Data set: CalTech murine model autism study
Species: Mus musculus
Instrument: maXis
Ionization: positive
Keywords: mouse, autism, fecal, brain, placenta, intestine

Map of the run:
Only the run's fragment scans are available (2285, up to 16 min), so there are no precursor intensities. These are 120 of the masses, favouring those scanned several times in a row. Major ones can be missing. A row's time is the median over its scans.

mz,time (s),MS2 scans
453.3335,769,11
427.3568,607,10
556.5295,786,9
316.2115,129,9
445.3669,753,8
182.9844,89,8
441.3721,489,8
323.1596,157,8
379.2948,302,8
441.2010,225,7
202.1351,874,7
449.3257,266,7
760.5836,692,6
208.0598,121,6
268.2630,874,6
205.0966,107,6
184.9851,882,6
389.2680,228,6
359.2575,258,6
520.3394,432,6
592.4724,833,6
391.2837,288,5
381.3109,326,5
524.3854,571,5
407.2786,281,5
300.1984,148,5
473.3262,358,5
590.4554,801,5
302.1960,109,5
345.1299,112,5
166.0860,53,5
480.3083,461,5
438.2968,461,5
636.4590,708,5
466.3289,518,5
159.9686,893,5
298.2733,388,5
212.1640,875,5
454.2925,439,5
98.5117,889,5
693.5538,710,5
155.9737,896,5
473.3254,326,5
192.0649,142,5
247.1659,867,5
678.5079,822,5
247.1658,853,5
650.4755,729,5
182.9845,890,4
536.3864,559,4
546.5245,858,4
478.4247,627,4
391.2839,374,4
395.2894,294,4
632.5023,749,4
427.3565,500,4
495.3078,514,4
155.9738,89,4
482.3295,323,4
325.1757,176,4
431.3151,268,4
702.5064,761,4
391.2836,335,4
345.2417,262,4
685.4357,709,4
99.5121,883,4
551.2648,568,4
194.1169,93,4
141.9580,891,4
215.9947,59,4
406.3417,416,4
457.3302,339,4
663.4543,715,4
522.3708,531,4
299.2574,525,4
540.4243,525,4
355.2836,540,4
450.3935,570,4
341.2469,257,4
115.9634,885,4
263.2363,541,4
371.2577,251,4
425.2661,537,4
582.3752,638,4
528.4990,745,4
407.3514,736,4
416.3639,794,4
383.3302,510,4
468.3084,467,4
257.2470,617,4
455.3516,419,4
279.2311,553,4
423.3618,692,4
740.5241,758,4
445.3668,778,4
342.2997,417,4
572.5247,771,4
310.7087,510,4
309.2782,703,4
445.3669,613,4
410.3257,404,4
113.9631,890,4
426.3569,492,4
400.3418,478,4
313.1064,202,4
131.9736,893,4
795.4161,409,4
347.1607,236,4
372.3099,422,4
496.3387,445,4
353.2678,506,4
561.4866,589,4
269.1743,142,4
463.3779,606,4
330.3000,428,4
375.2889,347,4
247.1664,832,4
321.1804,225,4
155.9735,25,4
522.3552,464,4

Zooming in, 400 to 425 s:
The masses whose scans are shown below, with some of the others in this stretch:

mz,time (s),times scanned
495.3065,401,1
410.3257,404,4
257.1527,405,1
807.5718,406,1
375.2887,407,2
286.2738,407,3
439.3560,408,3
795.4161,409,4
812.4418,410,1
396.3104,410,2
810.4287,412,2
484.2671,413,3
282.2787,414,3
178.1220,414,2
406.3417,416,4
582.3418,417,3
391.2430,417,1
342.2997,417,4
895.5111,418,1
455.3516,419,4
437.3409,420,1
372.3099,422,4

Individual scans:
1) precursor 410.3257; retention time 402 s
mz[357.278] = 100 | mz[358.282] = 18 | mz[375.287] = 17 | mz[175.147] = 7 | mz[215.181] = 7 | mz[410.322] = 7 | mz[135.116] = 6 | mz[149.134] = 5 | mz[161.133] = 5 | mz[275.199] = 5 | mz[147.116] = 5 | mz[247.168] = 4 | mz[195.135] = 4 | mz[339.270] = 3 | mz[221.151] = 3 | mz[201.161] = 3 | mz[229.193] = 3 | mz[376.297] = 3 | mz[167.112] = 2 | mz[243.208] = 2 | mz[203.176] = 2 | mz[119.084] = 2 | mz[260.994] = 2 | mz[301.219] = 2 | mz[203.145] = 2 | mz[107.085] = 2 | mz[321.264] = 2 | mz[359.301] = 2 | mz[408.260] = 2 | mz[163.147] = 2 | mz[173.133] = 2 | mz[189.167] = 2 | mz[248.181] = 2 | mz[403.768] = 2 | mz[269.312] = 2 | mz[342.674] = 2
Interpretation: [M+NH4]+ of C24H40O4; probably ChenoDeoxyCholic acid, CC(CCC(=O)O)C1CCC2C3C(O)CC4CC(O)CCC4(C)C3CCC12C or a near isomer. Estimated probability 0.79. Class: Steroids and steroid derivatives. A better scan would help confirm this.
Assigned peaks: 135.116 = C10H15+ | 147.116 = C11H15+ | 175.147 = C13H19+ | 357.278 = C24H37O2+ (2 H2O + NH3 lost) | 375.287 = C24H39O3+ (H2O + NH3 lost) | 410.322 = precursor

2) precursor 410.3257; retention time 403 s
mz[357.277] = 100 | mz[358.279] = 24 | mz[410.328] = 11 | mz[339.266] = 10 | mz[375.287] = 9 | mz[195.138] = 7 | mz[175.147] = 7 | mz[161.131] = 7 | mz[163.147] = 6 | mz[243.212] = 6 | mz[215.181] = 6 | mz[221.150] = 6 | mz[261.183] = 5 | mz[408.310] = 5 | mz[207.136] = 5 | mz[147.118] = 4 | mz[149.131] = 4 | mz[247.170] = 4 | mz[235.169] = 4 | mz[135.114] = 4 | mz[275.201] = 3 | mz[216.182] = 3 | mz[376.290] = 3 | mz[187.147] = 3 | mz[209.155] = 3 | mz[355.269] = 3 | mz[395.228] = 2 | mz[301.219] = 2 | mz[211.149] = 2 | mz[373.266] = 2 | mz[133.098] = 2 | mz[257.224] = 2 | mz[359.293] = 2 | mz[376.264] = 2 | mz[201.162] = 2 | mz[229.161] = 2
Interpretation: [M+NH4]+ of C24H40O4; probably Deoxycholic acid, CC(CCC(=O)O)C1CCC2C3CCC4CC(O)CCC4(C)C3CC(O)C12C or a near isomer. Estimated probability 0.81. Class: Steroids and steroid derivatives.
Possible structures for C24H40O4 [M+NH4]+ (probability): 39% Deoxycholic acid, CC(CCC(=O)O)C1CCC2C3CCC4CC(O)CCC4(C)C3CC(O)C12C | 8% Hyodeoxycholic acid, CC(CCC(=O)O)C1CCC2C3CC(O)C4CC(O)CCC4(C)C3CCC12C | 8% ChenoDeoxyCholic acid, CC(CCC(=O)O)C1CCC2C3C(O)CC4CC(O)CCC4(C)C3CCC12C | 4% CC(CCC(=O)O)C1CCC2C3CCC4CC(O)CCC4(C)C3C(O)CC12C | 4% 11beta,12beta-Dihydroxy-5beta-cholan-24-oic Acid, CC(CCC(=O)O)C1CCC2C3CCC4CCCCC4(C)C3C(O)C(O)C12C | 37% none of these
Assigned peaks: 161.131 = C12H17+ | 163.147 = C12H19+ | 175.147 = C13H19+ | 195.138 = C12H19O2+ | 339.266 = C24H35O+ | 357.277 = C24H37O2+ (2 H2O + NH3 lost) | 375.287 = C24H39O3+ (H2O + NH3 lost) | 410.328 = precursor

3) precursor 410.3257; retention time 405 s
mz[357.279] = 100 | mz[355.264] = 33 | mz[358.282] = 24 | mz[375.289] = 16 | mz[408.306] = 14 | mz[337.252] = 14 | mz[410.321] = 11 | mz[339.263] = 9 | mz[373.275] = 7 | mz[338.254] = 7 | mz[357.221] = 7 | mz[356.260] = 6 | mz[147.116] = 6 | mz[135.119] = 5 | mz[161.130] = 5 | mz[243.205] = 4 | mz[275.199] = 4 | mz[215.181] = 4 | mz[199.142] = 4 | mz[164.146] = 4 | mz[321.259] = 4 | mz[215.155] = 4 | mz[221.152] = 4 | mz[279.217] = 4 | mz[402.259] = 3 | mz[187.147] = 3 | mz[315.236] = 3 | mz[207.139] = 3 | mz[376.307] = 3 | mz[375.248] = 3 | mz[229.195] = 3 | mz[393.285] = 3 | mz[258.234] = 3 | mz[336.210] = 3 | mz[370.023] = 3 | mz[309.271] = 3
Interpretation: Ion formula C24H44NO4+; adduct and structure open. A better scan would help confirm this.

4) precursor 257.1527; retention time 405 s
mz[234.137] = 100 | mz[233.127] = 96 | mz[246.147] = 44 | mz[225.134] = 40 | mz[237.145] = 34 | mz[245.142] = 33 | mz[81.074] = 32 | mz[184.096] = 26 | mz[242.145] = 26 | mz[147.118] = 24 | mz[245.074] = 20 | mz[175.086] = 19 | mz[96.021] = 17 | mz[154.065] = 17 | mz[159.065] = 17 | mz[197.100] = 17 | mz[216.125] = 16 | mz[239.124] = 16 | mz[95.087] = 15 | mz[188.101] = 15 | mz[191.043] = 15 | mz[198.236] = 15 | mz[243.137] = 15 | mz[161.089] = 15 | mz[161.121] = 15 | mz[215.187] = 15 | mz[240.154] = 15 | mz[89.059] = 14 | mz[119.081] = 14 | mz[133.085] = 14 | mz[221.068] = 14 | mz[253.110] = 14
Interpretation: Neutral losses: HF to 237.145.

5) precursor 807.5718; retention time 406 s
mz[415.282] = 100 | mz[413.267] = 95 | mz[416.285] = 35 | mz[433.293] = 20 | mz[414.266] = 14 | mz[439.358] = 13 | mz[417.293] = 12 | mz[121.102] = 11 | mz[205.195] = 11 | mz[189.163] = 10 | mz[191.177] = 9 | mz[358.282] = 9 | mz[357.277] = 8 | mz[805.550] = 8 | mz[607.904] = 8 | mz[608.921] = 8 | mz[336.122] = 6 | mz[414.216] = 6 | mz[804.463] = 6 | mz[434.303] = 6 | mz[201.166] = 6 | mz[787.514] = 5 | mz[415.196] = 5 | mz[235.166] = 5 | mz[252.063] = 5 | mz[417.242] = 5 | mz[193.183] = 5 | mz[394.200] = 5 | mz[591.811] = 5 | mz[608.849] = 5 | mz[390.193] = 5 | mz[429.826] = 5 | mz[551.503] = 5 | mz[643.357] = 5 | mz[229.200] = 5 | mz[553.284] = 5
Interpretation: Appears at about the same time as scan 1, and together they fit one molecule, C24H40O4, as [M+NH4]+ there and [2M+Na]+ here. The ion is then C48H80NaO8+.
Assigned peaks: 189.163 = C14H21+ | 205.195 = C15H25+ | 235.166 = C13H24NaO2+ | 357.277 = C24H37O2+ | 413.267 = C26H37O4+ | 415.282 = C26H39O4+ | 417.242 = C28H33O3+ | 433.293 = C26H41O5+

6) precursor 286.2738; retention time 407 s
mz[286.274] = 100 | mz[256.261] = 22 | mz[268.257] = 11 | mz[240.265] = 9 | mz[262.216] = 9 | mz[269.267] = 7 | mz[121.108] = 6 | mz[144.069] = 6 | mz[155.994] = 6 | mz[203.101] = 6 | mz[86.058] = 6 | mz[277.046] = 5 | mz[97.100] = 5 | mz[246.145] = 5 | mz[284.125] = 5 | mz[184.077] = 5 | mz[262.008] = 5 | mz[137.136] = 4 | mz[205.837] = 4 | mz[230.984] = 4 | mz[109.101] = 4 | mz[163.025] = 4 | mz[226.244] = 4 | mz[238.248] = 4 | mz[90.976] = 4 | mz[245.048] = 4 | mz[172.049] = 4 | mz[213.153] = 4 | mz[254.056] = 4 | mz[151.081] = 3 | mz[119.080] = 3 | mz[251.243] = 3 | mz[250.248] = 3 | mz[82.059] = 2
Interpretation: Ion formula C17H36NO2+; adduct and structure open.

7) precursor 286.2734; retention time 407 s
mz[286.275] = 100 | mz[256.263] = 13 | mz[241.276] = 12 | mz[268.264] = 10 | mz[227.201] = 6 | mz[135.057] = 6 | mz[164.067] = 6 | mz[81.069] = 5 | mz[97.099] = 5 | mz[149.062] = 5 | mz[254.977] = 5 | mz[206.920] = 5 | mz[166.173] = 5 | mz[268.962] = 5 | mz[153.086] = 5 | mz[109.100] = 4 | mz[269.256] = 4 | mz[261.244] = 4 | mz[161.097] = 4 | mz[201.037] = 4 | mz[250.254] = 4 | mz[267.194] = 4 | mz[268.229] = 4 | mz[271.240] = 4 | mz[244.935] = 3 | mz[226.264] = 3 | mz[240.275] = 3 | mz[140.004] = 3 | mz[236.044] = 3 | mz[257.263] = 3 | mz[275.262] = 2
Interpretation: Neutral losses: CH2O to 256.263.

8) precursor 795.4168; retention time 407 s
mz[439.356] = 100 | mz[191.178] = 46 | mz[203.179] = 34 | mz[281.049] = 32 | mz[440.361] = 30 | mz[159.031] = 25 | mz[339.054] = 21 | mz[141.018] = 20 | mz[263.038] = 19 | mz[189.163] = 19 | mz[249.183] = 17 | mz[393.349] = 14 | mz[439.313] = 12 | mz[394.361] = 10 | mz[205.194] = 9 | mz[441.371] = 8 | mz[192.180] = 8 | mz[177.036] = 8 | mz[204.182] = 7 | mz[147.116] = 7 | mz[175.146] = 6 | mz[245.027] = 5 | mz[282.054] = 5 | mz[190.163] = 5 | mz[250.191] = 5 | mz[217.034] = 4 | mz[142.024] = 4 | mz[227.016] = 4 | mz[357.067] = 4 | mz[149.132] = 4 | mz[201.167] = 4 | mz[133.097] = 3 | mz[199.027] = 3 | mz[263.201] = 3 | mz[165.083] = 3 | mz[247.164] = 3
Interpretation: [M+H]+ of C41H62O15; a weak lead is Betavulgaroside IV, CC1(C)CCC2(C(=O)O)CCC3(C)C(=CCC4C5(C)CCC(OC6OC(C(=O)O)C(O)C(OC(OCC(=O)O)C(O)C(=O)O)C6O)C(C)(C)C5CCC43C)C2C1 or something close to it. Estimated probability 0.66.
Assigned peaks: 141.018 = C6H5O4+ | 147.116 = C11H15+ | 175.146 = C13H19+ | 189.163 = C14H21+ | 191.178 = C14H23+ | 203.179 = C15H23+ | 205.194 = C15H25+ | 217.034 = C8H9O7+ | 249.183 = C16H25O2+ | 263.038 = C9H11O9+ | 281.049 = C9H13O10+ | 339.054 = C11H15O12+ | 393.349 = C29H45+ | 439.356 = C30H47O2+ | 441.371 = C30H49O2+

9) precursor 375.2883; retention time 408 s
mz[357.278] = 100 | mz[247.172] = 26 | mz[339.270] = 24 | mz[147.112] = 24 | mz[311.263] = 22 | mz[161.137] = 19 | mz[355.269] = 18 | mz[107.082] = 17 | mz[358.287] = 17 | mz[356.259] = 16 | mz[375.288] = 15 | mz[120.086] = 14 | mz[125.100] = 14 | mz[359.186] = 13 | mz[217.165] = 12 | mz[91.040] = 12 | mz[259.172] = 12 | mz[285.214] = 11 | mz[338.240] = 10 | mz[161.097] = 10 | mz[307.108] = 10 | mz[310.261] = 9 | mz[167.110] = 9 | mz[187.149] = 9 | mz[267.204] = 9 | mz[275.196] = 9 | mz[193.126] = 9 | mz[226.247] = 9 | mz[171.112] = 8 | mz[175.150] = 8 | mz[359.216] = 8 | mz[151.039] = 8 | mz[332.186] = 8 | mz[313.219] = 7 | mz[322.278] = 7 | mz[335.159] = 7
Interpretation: Elutes with scan 1, and the two masses fit one molecule, C24H40O4, as [M+NH4]+ there and [M+H-H2O]+ here. That would make the ion C24H39O3+.

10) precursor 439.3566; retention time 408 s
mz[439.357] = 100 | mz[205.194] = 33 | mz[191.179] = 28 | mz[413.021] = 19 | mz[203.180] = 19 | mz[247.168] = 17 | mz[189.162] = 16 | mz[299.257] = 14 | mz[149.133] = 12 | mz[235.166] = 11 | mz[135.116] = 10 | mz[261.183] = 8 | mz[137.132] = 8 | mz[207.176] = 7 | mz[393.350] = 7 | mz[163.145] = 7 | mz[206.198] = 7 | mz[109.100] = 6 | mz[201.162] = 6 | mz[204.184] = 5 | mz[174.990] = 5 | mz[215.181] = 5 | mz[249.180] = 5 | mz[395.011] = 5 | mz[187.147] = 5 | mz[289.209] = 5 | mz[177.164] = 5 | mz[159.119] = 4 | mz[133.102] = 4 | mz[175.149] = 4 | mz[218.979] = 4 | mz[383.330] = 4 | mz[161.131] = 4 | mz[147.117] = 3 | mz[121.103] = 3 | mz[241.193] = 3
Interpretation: Ion formula C30H47O2+; adduct and structure open. A better scan would help confirm this.

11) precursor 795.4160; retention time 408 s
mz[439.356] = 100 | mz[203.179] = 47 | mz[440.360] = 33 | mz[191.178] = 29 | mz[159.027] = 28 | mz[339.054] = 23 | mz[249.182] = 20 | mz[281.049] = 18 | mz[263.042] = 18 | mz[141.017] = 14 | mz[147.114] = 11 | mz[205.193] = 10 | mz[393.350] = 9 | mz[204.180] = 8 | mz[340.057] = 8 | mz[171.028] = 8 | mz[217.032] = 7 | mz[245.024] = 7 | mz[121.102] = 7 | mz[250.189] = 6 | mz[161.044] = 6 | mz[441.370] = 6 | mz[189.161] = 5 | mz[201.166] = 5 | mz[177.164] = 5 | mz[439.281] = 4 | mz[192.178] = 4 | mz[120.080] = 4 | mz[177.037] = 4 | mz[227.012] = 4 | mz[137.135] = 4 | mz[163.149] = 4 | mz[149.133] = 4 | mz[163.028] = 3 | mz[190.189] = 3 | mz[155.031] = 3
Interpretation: [M+H]+ of C41H62O15; a weak lead is Betavulgaroside IV, CC1(C)CCC2(C(=O)O)CCC3(C)C(=CCC4C5(C)CCC(OC6OC(C(=O)O)C(O)C(OC(OCC(=O)O)C(O)C(=O)O)C6O)C(C)(C)C5CCC43C)C2C1 or something close to it. Estimated probability 0.67.
Assigned peaks: 141.017 = C6H5O4+ | 159.027 = C6H7O5+ | 161.044 = C6H9O5+ | 171.028 = C7H7O5+ | 191.178 = C14H23+ | 203.179 = C15H23+ | 205.193 = C15H25+ | 281.049 = C9H13O10+ | 339.054 = C11H15O12+ | 393.350 = C29H45+ | 439.281 = C28H39O4+ | 439.356 = C30H47O2+ | 441.370 = C30H49O2+

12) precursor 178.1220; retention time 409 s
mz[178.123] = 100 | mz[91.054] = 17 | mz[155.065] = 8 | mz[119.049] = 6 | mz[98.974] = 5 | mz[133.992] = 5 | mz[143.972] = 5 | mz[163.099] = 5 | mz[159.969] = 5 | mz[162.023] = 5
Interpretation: Ion C11H16NO+, likely [M+H]+ of C11H15NO; structure open.

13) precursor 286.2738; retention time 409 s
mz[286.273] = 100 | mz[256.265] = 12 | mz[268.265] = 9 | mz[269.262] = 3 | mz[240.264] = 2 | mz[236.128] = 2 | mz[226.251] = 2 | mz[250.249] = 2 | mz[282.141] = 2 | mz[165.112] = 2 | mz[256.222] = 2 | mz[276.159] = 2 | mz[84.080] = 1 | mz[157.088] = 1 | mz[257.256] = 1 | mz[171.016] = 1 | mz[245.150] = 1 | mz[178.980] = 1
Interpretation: Ion C17H36NO2+, likely [M+H]+ of C17H35NO2; structure open.

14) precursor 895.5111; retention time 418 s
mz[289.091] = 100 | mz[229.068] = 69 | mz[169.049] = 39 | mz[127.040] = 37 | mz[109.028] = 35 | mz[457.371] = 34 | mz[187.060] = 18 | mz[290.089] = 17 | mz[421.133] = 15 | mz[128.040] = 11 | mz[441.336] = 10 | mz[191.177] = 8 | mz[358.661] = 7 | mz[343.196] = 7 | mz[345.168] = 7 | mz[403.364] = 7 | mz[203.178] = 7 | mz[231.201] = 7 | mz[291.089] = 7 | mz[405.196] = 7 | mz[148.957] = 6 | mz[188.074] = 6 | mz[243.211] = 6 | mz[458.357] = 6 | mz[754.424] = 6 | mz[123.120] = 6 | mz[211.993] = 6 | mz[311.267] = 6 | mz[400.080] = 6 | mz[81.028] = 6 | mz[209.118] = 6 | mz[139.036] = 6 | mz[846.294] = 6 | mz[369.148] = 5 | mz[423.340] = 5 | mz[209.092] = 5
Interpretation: Low-mass fragments fit 169.049 C8H9O4+, 109.028 C6H5O2+.

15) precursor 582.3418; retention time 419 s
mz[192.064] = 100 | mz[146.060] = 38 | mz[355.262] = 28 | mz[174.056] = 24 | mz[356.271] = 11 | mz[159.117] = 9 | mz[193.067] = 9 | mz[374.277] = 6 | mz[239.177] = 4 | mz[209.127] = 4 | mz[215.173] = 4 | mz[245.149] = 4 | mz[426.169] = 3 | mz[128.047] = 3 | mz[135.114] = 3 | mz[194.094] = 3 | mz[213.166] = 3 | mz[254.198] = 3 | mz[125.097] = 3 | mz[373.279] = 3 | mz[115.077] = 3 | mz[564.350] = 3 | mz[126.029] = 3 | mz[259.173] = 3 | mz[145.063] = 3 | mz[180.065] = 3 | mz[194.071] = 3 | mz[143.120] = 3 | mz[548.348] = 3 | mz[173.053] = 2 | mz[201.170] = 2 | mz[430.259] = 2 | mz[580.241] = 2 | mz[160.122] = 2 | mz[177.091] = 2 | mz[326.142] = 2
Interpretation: Ion C34H48NO7+, likely [M+H]+ of C34H47NO7; structure open. Estimated probability 0.91. Class: Steroids and steroid derivatives. A better scan would help confirm this.
Possible structures for C34H47NO7 [M+H]+ (probability): 15% CC(CCC(=O)O)C1CCC2C3C(O)CC4CC(OC(=O)CC5C(=O)Nc6ccccc65)CCC4(C)C3CC(O)C12C (in silico) | 85% none of these
Assigned peaks: 146.060 = C9H8NO+ | 159.117 = C12H15+ | 192.064 = C10H10NO3+ | 355.262 = C24H35O2+

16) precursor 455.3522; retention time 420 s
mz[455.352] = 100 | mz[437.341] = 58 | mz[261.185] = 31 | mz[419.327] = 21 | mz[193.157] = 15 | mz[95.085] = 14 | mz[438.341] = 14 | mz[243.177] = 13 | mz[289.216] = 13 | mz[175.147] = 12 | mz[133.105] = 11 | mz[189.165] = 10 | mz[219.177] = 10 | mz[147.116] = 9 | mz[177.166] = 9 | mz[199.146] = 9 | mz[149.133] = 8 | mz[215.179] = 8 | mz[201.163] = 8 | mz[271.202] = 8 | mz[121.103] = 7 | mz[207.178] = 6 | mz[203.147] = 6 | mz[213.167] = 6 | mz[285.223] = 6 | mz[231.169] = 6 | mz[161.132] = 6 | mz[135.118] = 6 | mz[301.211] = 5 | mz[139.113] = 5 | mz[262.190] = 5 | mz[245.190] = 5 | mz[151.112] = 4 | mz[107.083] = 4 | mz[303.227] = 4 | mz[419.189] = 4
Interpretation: Ion C30H47O3+, likely [M+H]+ of C30H46O3; structure open.

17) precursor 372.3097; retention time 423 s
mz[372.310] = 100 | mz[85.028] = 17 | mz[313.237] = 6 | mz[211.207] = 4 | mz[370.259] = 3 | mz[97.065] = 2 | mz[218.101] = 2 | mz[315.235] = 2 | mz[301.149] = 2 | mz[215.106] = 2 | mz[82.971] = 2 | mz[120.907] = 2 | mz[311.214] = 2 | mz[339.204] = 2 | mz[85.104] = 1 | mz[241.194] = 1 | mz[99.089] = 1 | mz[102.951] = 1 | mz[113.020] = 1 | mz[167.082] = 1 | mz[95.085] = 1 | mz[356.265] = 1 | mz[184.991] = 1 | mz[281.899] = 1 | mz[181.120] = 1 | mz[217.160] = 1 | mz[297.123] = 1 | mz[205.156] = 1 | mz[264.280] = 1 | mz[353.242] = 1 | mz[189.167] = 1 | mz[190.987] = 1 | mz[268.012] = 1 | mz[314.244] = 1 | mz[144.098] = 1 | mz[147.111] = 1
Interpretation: Ion formula C21H42NO4+; adduct and structure open. Estimated probability 0.99. Class: Fatty Acyls.
Assigned peaks: 85.028 = C4H5O2+ | 95.085 = C7H11+ | 97.065 = C6H9O+ | 241.194 = C18H25+ | 372.310 = precursor

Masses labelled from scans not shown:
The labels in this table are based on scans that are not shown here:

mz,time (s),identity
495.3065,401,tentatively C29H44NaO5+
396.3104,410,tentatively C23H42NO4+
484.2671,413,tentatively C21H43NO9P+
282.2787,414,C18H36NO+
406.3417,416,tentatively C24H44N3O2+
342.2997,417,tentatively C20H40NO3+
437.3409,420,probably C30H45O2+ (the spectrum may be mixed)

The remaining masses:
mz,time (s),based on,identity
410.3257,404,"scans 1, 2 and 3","likely ChenoDeoxyCholic acid or an isomer, C24H40O4 [M+NH4]+"
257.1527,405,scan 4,unassigned
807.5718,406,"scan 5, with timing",probably [2M+Na]+ of the molecule that gives 410.3257 (likely ChenoDeoxyCholic acid or an isomer)
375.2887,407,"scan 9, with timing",probably [M+H-H2O]+ of the molecule that gives 410.3257 (likely ChenoDeoxyCholic acid or an isomer)
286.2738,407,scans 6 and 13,probably C17H35NO2 [M+H]+
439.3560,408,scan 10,probably C30H47O2+
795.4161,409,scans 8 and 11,"tentatively Betavulgaroside IV or an isomer, C41H62O15 [M+H]+"
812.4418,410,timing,probably [M+NH4]+ of the molecule that gives 795.4161 (tentatively Betavulgaroside IV or an isomer)
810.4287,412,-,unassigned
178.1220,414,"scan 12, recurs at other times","probably C11H15NO [M+H]+ (perhaps background, or a peak's tail)"
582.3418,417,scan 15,probably C34H47NO7 [M+H]+
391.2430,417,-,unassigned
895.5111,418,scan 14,unassigned
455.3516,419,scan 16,probably C30H46O3 [M+H]+
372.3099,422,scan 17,C21H42NO4+

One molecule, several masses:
- At 404 s, 3 masses probably come from one molecule, likely ChenoDeoxyCholic acid or an isomer (C24H40O4): 410.3257 [M+NH4]+, 375.2887 [M+H-H2O]+ and 807.5718 [2M+Na]+.
- At 409 s, 2 masses probably come from one molecule, tentatively Betavulgaroside IV or an isomer (C41H62O15): 795.4161 [M+H]+ and 812.4418 [M+NH4]+.